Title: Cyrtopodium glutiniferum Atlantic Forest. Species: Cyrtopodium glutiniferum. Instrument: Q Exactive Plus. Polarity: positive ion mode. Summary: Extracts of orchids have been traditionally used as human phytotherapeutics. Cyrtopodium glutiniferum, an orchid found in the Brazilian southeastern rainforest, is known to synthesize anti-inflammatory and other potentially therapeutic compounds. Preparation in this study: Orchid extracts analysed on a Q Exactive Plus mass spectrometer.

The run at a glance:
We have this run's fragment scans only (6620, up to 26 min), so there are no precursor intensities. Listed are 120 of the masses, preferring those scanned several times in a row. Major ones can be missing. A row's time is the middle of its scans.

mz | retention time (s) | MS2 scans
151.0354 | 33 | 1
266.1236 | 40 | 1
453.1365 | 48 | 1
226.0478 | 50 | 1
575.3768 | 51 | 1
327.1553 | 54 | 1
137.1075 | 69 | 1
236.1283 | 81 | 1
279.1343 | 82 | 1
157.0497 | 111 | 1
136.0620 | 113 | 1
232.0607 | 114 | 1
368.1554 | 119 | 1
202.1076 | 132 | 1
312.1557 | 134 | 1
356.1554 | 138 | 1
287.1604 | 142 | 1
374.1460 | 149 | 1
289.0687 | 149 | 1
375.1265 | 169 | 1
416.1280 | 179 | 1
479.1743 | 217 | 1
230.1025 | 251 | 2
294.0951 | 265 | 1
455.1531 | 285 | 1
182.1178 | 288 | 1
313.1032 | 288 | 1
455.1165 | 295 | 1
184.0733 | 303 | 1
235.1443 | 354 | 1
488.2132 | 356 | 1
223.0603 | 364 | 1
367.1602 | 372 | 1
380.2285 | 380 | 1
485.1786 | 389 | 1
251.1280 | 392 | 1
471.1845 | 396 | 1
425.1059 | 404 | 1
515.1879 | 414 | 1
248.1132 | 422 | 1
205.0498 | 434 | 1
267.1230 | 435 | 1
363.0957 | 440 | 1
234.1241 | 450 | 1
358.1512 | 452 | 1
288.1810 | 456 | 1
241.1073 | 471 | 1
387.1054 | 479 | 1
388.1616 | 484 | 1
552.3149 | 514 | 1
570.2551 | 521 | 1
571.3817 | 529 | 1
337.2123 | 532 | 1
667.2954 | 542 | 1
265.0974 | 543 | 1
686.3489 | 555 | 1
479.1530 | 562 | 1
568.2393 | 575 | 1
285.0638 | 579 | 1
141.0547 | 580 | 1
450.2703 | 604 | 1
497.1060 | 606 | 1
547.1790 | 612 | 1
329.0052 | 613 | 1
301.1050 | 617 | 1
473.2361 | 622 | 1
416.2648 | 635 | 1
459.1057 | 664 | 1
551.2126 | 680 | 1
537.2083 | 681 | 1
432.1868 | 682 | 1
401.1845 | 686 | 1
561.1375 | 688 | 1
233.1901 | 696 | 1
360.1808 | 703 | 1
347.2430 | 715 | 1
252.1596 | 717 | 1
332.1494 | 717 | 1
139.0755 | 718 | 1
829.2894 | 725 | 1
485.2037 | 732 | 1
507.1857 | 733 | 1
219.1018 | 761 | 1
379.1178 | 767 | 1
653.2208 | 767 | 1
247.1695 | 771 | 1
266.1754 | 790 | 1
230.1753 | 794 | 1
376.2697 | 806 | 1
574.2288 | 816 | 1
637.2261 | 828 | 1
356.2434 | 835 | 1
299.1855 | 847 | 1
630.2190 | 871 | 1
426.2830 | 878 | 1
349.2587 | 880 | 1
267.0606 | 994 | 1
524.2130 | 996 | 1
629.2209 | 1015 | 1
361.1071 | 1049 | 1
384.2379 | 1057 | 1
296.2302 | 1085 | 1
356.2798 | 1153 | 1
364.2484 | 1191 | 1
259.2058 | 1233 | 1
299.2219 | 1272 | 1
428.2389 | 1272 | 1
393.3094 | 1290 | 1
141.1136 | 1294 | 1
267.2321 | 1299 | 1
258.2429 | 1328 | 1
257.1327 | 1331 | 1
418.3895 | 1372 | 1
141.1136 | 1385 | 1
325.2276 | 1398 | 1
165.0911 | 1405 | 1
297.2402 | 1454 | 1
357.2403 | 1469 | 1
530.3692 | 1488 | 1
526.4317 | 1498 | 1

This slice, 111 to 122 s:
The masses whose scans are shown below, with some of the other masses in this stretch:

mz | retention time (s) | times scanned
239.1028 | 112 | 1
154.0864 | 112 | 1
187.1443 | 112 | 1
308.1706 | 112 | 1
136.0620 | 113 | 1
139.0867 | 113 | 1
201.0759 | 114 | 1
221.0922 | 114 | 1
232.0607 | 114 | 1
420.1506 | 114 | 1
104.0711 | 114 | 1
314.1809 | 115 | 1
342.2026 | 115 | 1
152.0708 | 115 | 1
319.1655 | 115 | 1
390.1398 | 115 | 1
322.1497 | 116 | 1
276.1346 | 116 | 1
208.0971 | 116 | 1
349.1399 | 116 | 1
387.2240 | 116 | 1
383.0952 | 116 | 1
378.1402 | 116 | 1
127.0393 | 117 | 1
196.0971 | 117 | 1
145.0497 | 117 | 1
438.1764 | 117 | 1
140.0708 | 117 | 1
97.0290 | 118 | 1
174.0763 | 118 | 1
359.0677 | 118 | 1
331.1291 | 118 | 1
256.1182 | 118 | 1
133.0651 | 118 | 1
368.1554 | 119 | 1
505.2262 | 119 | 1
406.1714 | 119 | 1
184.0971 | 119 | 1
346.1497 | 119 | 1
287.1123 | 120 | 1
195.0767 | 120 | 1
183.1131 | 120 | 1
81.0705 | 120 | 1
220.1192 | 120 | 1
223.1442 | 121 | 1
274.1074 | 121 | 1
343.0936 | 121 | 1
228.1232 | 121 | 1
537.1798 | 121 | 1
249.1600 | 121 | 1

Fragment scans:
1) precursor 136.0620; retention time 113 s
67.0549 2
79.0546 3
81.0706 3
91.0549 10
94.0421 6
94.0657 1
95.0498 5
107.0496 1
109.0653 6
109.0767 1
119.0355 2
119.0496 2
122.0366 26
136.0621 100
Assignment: The ion is C5H6N5+.

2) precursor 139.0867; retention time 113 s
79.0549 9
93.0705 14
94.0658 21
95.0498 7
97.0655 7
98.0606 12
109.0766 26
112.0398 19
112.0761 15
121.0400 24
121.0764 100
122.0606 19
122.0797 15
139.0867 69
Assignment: The ion is C7H11N2O+.
Annotated peaks: 79.0549 C6H7+ (CH4N2O lost); 94.0658 C6H8N+ (CH3NO lost); 95.0498 C6H7O+ (CH4N2 lost); 97.0655 C6H9O+ (CH2N2 lost); 98.0606 C5H8NO+ (C2H3N lost); 109.0766 C6H9N2+ (CH2O lost); 112.0761 C6H10NO+ (HCN lost); 121.0764 C7H9N2+ (H2O lost); 122.0606 C7H8NO+ (NH3 lost); 139.0867 precursor

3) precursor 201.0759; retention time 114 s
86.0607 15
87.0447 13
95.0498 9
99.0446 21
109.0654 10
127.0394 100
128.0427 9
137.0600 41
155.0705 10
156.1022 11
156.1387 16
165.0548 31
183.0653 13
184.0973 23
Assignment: Ion C9H13O5+, likely [M+H]+ of C9H12O5; structure open.
Annotated peaks: 87.0447 C4H7O2+; 95.0498 C6H7O+; 99.0446 C5H7O2+; 109.0654 C7H9O+ (C2H4O4 lost); 127.0394 C6H7O3+ (C3H6O2 lost); 137.0600 C8H9O2+ (CH2O2 + H2O lost); 155.0705 C8H11O3+ (CH2O2 lost); 165.0548 C9H9O3+ (2 H2O lost); 183.0653 C9H11O4+ (H2O lost)

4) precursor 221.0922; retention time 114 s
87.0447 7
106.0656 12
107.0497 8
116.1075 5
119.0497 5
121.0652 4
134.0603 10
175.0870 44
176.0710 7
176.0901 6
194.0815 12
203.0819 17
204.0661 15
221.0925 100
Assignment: The ion is C11H13N2O3+.
Annotated peaks: 87.0447 C4H7O2+; 106.0656 C7H8N+; 107.0497 C7H7O+; 119.0497 C8H7O+; 121.0652 C8H9O+; 134.0603 C8H8NO+ (C3H5NO2 lost); 175.0870 C10H11N2O+ (CH2O2 lost); 176.0710 C10H10NO2+ (CH3NO lost); 194.0815 C10H12NO3+ (HCN lost); 203.0819 C11H11N2O2+ (H2O lost); 204.0661 C11H10NO3+ (NH3 lost); 221.0925 precursor

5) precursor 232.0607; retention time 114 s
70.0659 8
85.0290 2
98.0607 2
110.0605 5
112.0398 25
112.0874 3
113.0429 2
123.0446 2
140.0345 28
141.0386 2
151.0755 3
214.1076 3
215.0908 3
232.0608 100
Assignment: Ranked ion formulas (unconfirmed): C12H10NO4+, score 0.88. If right, neutral C12H9NO4, [M+H]+. If C12H10NO4+: assigned product ions: 140.0345 C6H6NO3+, 123.0446 C7H7O2+, 112.0398 C5H6NO2+, 85.0290 C4H5O2+.

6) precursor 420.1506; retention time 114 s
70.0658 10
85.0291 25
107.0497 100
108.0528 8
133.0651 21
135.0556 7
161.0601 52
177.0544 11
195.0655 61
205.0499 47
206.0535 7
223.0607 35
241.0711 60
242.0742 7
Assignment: Ion C17H26NO11+, likely [M+NH4]+ of C17H22O11; structure open.
Annotated peaks: 85.0291 C4H5O2+; 107.0497 C7H7O+; 133.0651 C9H9O+; 161.0601 C10H9O2+; 177.0544 C10H9O3+; 195.0655 C10H11O4+; 205.0499 C11H9O4+; 223.0607 C11H11O5+; 241.0711 C11H13O6+

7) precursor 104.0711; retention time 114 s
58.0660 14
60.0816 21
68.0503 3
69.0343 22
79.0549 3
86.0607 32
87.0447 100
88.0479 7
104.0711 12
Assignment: Ion C4H10NO2+, likely [M+H]+ of C4H9NO2; structure open.
Annotated peaks: 58.0660 C3H8N+ (CH2O2 lost); 60.0816 C3H10N+ (CO2 lost); 69.0343 C4H5O+ (H2O + NH3 lost); 86.0607 C4H8NO+ (H2O lost); 87.0447 C4H7O2+ (NH3 lost); 104.0711 precursor
Ranked candidates for C4H9NO2 [M+H]+: gamma-Aminobutyric acid, NCCCC(=O)O 37%; other 63%

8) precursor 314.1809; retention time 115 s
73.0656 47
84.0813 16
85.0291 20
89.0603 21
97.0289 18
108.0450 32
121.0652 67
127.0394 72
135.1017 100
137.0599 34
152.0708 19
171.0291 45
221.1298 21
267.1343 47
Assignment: By mass alone: 135.1017 C6H15O3+, 127.0394 C6H7O3+, 108.0450 C6H6NO+, 97.0289 C5H5O2+, 89.0603 C4H9O2+, 85.0291 C4H5O2+, 84.0813 C5H10N+, 73.0656 C4H9O+.

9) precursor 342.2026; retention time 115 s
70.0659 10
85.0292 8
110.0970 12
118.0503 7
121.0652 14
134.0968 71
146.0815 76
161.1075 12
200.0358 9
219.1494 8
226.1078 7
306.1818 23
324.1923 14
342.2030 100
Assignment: Best ion formula, uncertain: C16H28N3O5+. This spectrum alone may not be enough to confirm it.
Annotated peaks: 70.0659 C4H8N+; 85.0292 C4H5O2+; 110.0970 C7H12N+; 118.0503 C4H8NO3+; 121.0652 C8H9O+; 134.0968 C9H12N+; 146.0815 C6H12NO3+; 161.1075 C10H13N2+; 219.1494 C13H19N2O+; 226.1078 C11H16NO4+; 306.1818 C16H24N3O3+ (2 H2O lost); 324.1923 C16H26N3O4+ (H2O lost); 342.2030 precursor

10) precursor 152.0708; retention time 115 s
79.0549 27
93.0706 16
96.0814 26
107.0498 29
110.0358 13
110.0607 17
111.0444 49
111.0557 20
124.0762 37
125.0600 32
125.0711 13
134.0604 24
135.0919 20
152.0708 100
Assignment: The ion is C8H10NO2+.
Annotated peaks: 79.0549 C6H7+ (C2H3NO2 lost); 93.0706 C7H9+ (CHNO2 lost); 96.0814 C6H10N+ (C2O2 lost); 107.0498 C7H7O+ (CH3NO lost); 110.0358 C6H6O2+•; 110.0607 C6H8NO+ (C2H2O lost); 111.0444 C6H7O2+ (C2H3N lost); 124.0762 C7H10NO+ (CO lost); 125.0600 C7H9O2+ (HCN lost); 134.0604 C8H8NO+ (H2O lost); 152.0708 precursor

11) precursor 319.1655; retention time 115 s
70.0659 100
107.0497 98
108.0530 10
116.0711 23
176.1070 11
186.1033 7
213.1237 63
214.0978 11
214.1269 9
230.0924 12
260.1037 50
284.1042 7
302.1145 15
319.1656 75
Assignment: Ion C17H23N2O4+, likely [M+H]+ of C17H22N2O4; structure open. Likely class: Carboxylic acids and derivatives.
Annotated peaks: 70.0659 C4H8N+; 107.0497 C7H7O+; 116.0711 C5H10NO2+; 176.1070 C11H14NO+; 213.1237 C10H17N2O3+; 319.1656 precursor

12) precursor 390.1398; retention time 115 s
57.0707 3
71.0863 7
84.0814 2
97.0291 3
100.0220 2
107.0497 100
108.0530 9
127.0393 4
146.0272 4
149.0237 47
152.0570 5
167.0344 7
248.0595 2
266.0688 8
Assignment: Ion C16H24NO10+, likely [M+NH4]+ of C16H20O10; structure open.
Annotated peaks: 71.0863 C5H11+; 107.0497 C7H7O+; 149.0237 C8H5O3+; 152.0570 C4H10NO5+; 167.0344 C8H7O4+
Ranked candidates for C16H20O10 [M+NH4]+: O=C(O)CC(=O)OCC1OC(Oc2ccccc2CO)C(O)C(O)C1O (in silico) 14%; other 86%

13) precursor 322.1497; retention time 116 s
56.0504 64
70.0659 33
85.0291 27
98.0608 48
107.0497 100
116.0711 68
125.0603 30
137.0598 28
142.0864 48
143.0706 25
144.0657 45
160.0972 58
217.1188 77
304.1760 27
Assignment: Best ion formula, uncertain: C13H24NO8+.
Annotated peaks: 56.0504 C3H6N+; 70.0659 C4H8N+; 85.0291 C4H5O2+; 98.0608 C5H8NO+; 107.0497 C7H7O+; 116.0711 C5H10NO2+; 125.0603 C7H9O2+; 137.0598 C8H9O2+; 142.0864 C7H12NO2+; 143.0706 C7H11O3+; 144.0657 C6H10NO3+; 160.0972 C7H14NO3+

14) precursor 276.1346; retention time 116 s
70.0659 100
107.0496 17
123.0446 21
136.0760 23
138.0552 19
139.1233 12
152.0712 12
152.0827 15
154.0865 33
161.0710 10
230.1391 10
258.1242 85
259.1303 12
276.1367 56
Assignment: Best ion formula, uncertain: C14H18N3O3+. This spectrum alone may not be enough to confirm it.
Annotated peaks: 70.0659 C4H8N+; 107.0496 C7H7O+; 123.0446 C7H7O2+; 136.0760 C8H10NO+; 138.0552 C7H8NO2+; 139.1233 C8H15N2+; 152.0712 C8H10NO2+; 152.0827 C7H10N3O+; 154.0865 C8H12NO2+; 161.0710 C9H9N2O+; 258.1242 C14H16N3O2+ (H2O lost); 276.1367 precursor
Ranked candidates for C14H17N3O3 [M+H]+: Alanyl-tryptophan, CC(N)C(=O)NC(Cc1c[nH]c2ccccc12)C(=O)O 30%; other 70%

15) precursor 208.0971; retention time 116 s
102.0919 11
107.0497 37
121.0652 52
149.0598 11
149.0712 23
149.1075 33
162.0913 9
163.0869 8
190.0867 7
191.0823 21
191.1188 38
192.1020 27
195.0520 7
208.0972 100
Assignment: The ion is C11H14NO3+.

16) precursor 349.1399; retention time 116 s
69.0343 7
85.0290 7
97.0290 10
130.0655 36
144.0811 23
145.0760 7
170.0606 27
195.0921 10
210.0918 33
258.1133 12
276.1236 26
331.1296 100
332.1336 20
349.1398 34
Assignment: Ion C17H21N2O6+, likely [M+H]+ of C17H20N2O6; structure open.
Annotated peaks: 69.0343 C4H5O+; 85.0290 C4H5O2+; 97.0290 C5H5O2+; 130.0655 C9H8N+; 144.0811 C10H10N+; 145.0760 C9H9N2+; 170.0606 C11H8NO+; 195.0921 C13H11N2+; 210.0918 C14H12NO+; 258.1133 C15H16NO3+ (C2H5NO3 lost); 276.1236 C15H18NO4+ (C2H3NO2 lost); 331.1296 C17H19N2O5+ (H2O lost); 349.1398 precursor
Ranked candidates for C17H20N2O6 [M+H]+: O=CC(O)C(O)CC(O)C1NC(C(=O)O)Cc2c1[nH]c1ccccc21 (in silico) 12%; other 88%

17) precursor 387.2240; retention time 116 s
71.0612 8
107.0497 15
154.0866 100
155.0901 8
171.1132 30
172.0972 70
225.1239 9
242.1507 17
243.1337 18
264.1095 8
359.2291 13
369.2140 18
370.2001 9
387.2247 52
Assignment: Ion C17H31N4O6+, likely [M+H]+ of C17H30N4O6; structure open.
Annotated peaks: 71.0612 C3H7N2+; 107.0497 C7H7O+; 154.0866 C8H12NO2+; 171.1132 C8H15N2O2+; 172.0972 C8H14NO3+; 225.1239 C11H17N2O3+; 242.1507 C11H20N3O3+; 369.2140 C17H29N4O5+ (H2O lost); 387.2247 precursor

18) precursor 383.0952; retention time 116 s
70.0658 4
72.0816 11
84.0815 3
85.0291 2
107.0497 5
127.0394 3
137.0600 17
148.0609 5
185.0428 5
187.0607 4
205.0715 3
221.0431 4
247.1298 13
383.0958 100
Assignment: Precursor loses C6H10O5 to 221.0431. By mass alone: 148.0609 C5H10NO4+, 127.0394 C6H7O3+, 107.0497 C7H7O+, 85.0291 C4H5O2+, 84.0815 C5H10N+, 70.0658 C4H8N+.

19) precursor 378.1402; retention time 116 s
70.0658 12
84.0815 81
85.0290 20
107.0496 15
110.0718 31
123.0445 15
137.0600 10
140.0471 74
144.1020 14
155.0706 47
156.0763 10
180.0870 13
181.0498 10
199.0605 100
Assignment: The ion is C15H24NO10+. Likely class: Tannins.
Annotated peaks: 85.0290 C4H5O2+; 107.0496 C7H7O+; 123.0445 C7H7O2+; 137.0600 C8H9O2+; 140.0471 C7H8O3+•; 155.0706 C8H11O3+; 180.0870 C6H14NO5+; 181.0498 C9H9O4+; 199.0605 C9H11O5+

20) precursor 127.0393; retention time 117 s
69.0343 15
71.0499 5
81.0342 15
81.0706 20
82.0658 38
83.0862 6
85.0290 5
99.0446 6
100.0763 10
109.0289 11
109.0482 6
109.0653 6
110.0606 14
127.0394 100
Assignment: The ion is C6H7O3+.

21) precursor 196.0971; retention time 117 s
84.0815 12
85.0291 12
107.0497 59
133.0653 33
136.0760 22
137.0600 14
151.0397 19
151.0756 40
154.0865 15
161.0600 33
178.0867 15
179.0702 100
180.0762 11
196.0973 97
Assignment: The ion is C10H14NO3+.
Annotated peaks: 84.0815 C5H10N+; 85.0291 C4H5O2+; 107.0497 C7H7O+ (C3H7NO2 lost); 133.0653 C9H9O+ (CH5NO2 lost); 136.0760 C8H10NO+ (C2H4O2 lost); 137.0600 C8H9O2+ (C2H5NO lost); 151.0397 C8H7O3+ (C2H7N lost); 151.0756 C9H11O2+ (CH3NO lost); 154.0865 C8H12NO2+ (C2H2O lost); 161.0600 C10H9O2+ (H2O + NH3 lost); 178.0867 C10H12NO2+ (H2O lost); 179.0702 C10H11O3+ (NH3 lost); 196.0973 precursor

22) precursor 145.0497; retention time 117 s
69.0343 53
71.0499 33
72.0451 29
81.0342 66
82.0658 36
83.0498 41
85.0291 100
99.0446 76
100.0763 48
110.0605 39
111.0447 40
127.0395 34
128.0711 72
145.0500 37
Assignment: Precursor loses H2O to 127.0395, CH2O2 to 99.0446, C2H4O2 to 85.0291, CH2O2 + H2O to 81.0342. By mass alone: 127.0395 C6H7O3+, 111.0447 C6H7O2+, 110.0605 C6H8NO+, 99.0446 C5H7O2+, 85.0291 C4H5O2+, 83.0498 C5H7O+, 82.0658 C5H8N+, 81.0342 C5H5O+, 72.0451 C3H6NO+.

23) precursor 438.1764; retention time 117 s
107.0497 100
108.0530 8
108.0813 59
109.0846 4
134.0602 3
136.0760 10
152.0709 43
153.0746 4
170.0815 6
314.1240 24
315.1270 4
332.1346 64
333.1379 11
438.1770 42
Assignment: Best ion formula, uncertain: C21H28NO9+.
Annotated peaks: 107.0497 C7H7O+; 108.0813 C7H10N+; 136.0760 C8H10NO+; 152.0709 C8H10NO2+; 170.0815 C8H12NO3+; 314.1240 C14H20NO7+; 332.1346 C14H22NO8+; 438.1770 precursor

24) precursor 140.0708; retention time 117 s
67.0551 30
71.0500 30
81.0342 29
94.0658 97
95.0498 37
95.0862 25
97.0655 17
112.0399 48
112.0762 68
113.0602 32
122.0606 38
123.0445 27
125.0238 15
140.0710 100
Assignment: The ion is C7H10NO2+.
Annotated peaks: 67.0551 C5H7+ (C2H3NO2 lost); 71.0500 C4H7O+ (C3H3NO lost); 81.0342 C5H5O+ (C2H5NO lost); 94.0658 C6H8N+ (CH2O2 lost); 95.0498 C6H7O+ (CH3NO lost); 97.0655 C6H9O+ (HNCO lost); 112.0399 C5H6NO2+ (C2H4 lost); 112.0762 C6H10NO+ (CO lost); 113.0602 C6H9O2+ (HCN lost); 122.0606 C7H8NO+ (H2O lost); 123.0445 C7H7O2+ (NH3 lost); 140.0710 precursor

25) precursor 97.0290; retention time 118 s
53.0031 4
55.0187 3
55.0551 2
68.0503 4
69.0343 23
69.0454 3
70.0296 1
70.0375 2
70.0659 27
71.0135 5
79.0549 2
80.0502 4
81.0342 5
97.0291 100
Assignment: Precursor loses CO to 69.0343. By mass alone: 81.0342 C5H5O+.

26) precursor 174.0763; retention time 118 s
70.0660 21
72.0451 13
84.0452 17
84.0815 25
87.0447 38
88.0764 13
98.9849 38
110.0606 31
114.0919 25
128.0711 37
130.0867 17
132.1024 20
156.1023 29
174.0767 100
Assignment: The ion is C7H12NO4+.
Annotated peaks: 70.0660 C4H8N+; 72.0451 C3H6NO+; 84.0452 C4H6NO+ (C3H6O3 lost); 84.0815 C5H10N+ (C2H2O4 lost); 87.0447 C4H7O2+ (C3H5NO2 lost); 88.0764 C4H10NO+ (C3H2O3 lost); 110.0606 C6H8NO+ (CH2O2 + H2O lost); 128.0711 C6H10NO2+ (CH2O2 lost); 130.0867 C6H12NO2+ (CO2 lost); 174.0767 precursor

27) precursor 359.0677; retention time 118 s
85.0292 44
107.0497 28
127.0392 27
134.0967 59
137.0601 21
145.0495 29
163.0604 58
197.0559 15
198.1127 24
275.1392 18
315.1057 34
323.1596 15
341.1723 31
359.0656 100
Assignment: By mass alone: 134.0967 C9H12N+, 127.0392 C6H7O3+, 107.0497 C7H7O+, 85.0292 C4H5O2+. Ranked ion formulas (unconfirmed): C15H16N2NaO5S+, score 0.16.

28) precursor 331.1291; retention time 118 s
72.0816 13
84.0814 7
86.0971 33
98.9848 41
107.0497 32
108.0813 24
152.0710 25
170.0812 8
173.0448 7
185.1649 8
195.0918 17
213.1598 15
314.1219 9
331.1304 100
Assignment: The ion is C17H19N2O5+. Another ion of the same compound would help confirm this.
Annotated peaks: 72.0816 C4H10N+; 84.0814 C5H10N+; 86.0971 C5H12N+; 107.0497 C7H7O+; 108.0813 C7H10N+; 152.0710 C8H10NO2+; 170.0812 C8H12NO3+; 173.0448 C7H9O5+; 195.0918 C13H11N2+; 331.1304 precursor

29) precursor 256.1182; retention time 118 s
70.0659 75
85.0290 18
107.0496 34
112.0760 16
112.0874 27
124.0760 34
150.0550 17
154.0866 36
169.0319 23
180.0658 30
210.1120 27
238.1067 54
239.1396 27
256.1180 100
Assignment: Ion C12H18NO5+, likely [M+H]+ of C12H17NO5; structure open.
Annotated peaks: 70.0659 C4H8N+; 85.0290 C4H5O2+; 107.0496 C7H7O+; 112.0760 C6H10NO+; 124.0760 C7H10NO+; 150.0550 C8H8NO2+; 154.0866 C8H12NO2+; 180.0658 C9H10NO3+ (C3H8O2 lost); 256.1180 precursor
Ranked candidates for C12H17NO5 [M+H]+: Rubrobramide, CC(C)CC12NC(=O)C3(O)C(=O)CC(C)(OC13)O2 37%; C=CCOC(=O)N1CCCC1C(=O)CCC(=O)O 11%; CCC(C)C12NC(=O)C3(O)C(=O)CC(C)(OC31)O2 4%; other 48%

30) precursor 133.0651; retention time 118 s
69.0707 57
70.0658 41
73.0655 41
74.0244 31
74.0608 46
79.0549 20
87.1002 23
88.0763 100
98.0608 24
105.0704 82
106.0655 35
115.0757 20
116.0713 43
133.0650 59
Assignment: Precursor loses CO to 105.0704. By mass alone: 105.0704 C8H9+, 79.0549 C6H7+, 70.0658 C4H8N+.

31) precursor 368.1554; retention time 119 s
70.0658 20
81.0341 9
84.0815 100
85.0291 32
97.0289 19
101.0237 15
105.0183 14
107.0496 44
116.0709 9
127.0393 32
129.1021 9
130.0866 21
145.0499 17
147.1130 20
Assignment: Best ion formula, uncertain: C14H26NO10+.
Annotated peaks: 70.0658 C4H8N+; 81.0341 C5H5O+; 84.0815 C5H10N+; 85.0291 C4H5O2+; 97.0289 C5H5O2+; 101.0237 C4H5O3+; 105.0183 C3H5O4+; 107.0496 C7H7O+; 116.0709 C5H10NO2+; 127.0393 C6H7O3+; 130.0866 C6H12NO2+; 145.0499 C6H9O4+

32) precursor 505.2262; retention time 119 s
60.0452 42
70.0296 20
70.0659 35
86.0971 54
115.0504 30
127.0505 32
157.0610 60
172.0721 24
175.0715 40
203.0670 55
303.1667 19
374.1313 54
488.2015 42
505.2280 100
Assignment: Ion C19H33N6O10+, likely [M+H]+ of C19H32N6O10; structure open. Likely class: Polypeptides.
Annotated peaks: 60.0452 C2H6NO+; 70.0296 C3H4NO+; 70.0659 C4H8N+; 86.0971 C5H12N+; 115.0504 C4H7N2O2+; 127.0505 C5H7N2O2+; 157.0610 C6H9N2O3+; 172.0721 C6H10N3O3+; 175.0715 C6H11N2O4+; 203.0670 C7H11N2O5+; 303.1667 C12H23N4O5+; 374.1313 C13H20N5O8+; 488.2015 C19H30N5O10+ (NH3 lost); 505.2280 precursor

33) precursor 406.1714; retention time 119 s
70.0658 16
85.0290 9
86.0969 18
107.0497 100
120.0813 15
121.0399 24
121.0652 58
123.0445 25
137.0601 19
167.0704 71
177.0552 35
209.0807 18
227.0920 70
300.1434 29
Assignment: Ion C17H28NO10+, likely [M+NH4]+ of C17H24O10; structure open.
Annotated peaks: 85.0290 C4H5O2+; 107.0497 C7H7O+; 121.0652 C8H9O+; 123.0445 C7H7O2+; 137.0601 C8H9O2+; 167.0704 C9H11O3+; 177.0552 C10H9O3+; 227.0920 C11H15O5+

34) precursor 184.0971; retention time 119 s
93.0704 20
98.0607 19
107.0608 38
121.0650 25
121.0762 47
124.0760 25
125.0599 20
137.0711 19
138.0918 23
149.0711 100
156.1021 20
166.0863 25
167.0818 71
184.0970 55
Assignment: Best ion formula, uncertain: C9H14NO3+. Another ion of the same compound would help confirm this. Much of the strong signal is not assigned to this ion.

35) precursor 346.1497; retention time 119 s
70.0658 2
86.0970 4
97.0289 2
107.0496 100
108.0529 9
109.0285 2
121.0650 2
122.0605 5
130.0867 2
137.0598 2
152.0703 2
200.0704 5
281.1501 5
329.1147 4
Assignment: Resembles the [M+NH4]+ spectrum of Salicin (OCc1ccccc1OC1OC(CO)C(O)C(O)C1O, m/z 304.1391); the precursor differs by +C2H2O. So [M+NH4]+ of C15H20O8. Treat the relationship as a lead only.
Annotated peaks: 97.0289 C5H5O2+; 107.0496 C7H7O+; 121.0650 C8H9O+; 122.0605 C7H8NO+

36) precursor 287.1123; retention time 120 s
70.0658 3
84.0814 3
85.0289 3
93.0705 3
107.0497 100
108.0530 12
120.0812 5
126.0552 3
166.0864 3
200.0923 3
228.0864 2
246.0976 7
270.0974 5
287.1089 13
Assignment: Ion C13H19O7+, likely [M+H]+ of C13H18O7; structure open.
Annotated peaks: 107.0497 C7H7O+
Ranked candidates for C13H18O7 [M+H]+: Salicin, OCc1ccccc1OC1OC(CO)C(O)C(O)C1O 25%; Gastrodin, OCc1ccc(OC2OC(CO)C(O)C(O)C2O)cc1 4%; other 71%

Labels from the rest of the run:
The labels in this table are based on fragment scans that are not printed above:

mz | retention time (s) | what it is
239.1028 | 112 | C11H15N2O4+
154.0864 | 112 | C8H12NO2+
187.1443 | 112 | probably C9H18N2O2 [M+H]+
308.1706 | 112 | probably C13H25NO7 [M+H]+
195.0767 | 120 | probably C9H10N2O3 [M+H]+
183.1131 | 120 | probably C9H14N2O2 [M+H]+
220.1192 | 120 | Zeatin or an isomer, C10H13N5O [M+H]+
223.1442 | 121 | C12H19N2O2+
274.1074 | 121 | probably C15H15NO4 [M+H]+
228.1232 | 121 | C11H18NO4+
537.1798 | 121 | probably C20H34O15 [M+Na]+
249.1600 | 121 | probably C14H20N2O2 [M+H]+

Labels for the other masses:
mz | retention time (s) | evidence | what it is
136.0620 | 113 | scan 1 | probably C5H6N5+
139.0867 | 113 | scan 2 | C7H11N2O+
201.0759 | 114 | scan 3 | probably C9H12O5 [M+H]+
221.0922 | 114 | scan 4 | C11H13N2O3+
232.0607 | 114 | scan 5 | unknown
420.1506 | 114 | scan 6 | probably C17H22O11 [M+NH4]+
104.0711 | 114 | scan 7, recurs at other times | probably C4H9NO2 [M+H]+ (perhaps background, or a peak's tail)
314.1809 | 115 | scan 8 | unknown
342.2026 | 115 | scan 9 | tentatively C16H28N3O5+
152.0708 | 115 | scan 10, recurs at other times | C8H10NO2+ (perhaps background, or a peak's tail)
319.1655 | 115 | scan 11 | probably C17H22N2O4 [M+H]+
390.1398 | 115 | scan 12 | probably C16H20O10 [M+NH4]+
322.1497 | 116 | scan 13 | tentatively C13H24NO8+
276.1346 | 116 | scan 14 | tentatively C14H18N3O3+
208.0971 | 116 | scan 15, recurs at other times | probably C11H14NO3+ (perhaps background, or a peak's tail)
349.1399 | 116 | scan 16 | probably C17H20N2O6 [M+H]+
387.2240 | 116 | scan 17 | probably C17H30N4O6 [M+H]+
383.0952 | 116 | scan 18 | unknown
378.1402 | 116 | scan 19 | C15H24NO10+
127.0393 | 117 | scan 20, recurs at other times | probably C6H7O3+ (perhaps background, or a peak's tail)
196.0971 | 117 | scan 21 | C10H14NO3+
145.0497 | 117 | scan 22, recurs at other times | unknown (perhaps background, or a peak's tail)
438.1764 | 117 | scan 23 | tentatively C21H28NO9+
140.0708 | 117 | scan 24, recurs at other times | C7H10NO2+ (perhaps background, or a peak's tail)
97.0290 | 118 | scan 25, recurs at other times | unknown (perhaps background, or a peak's tail)
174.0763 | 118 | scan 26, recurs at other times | C7H12NO4+ (perhaps background, or a peak's tail)
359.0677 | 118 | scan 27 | unknown
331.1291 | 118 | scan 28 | probably C17H19N2O5+
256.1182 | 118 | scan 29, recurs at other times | probably C12H17NO5 [M+H]+ (perhaps background, or a peak's tail)
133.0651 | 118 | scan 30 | unknown
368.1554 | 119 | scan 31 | tentatively C14H26NO10+
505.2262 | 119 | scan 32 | probably C19H32N6O10 [M+H]+
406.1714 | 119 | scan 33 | probably C17H24O10 [M+NH4]+
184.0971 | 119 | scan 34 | tentatively C9H14NO3+ (the spectrum may be mixed)
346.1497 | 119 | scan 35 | probably C15H20O8 [M+NH4]+
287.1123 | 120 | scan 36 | probably C13H18O7 [M+H]+
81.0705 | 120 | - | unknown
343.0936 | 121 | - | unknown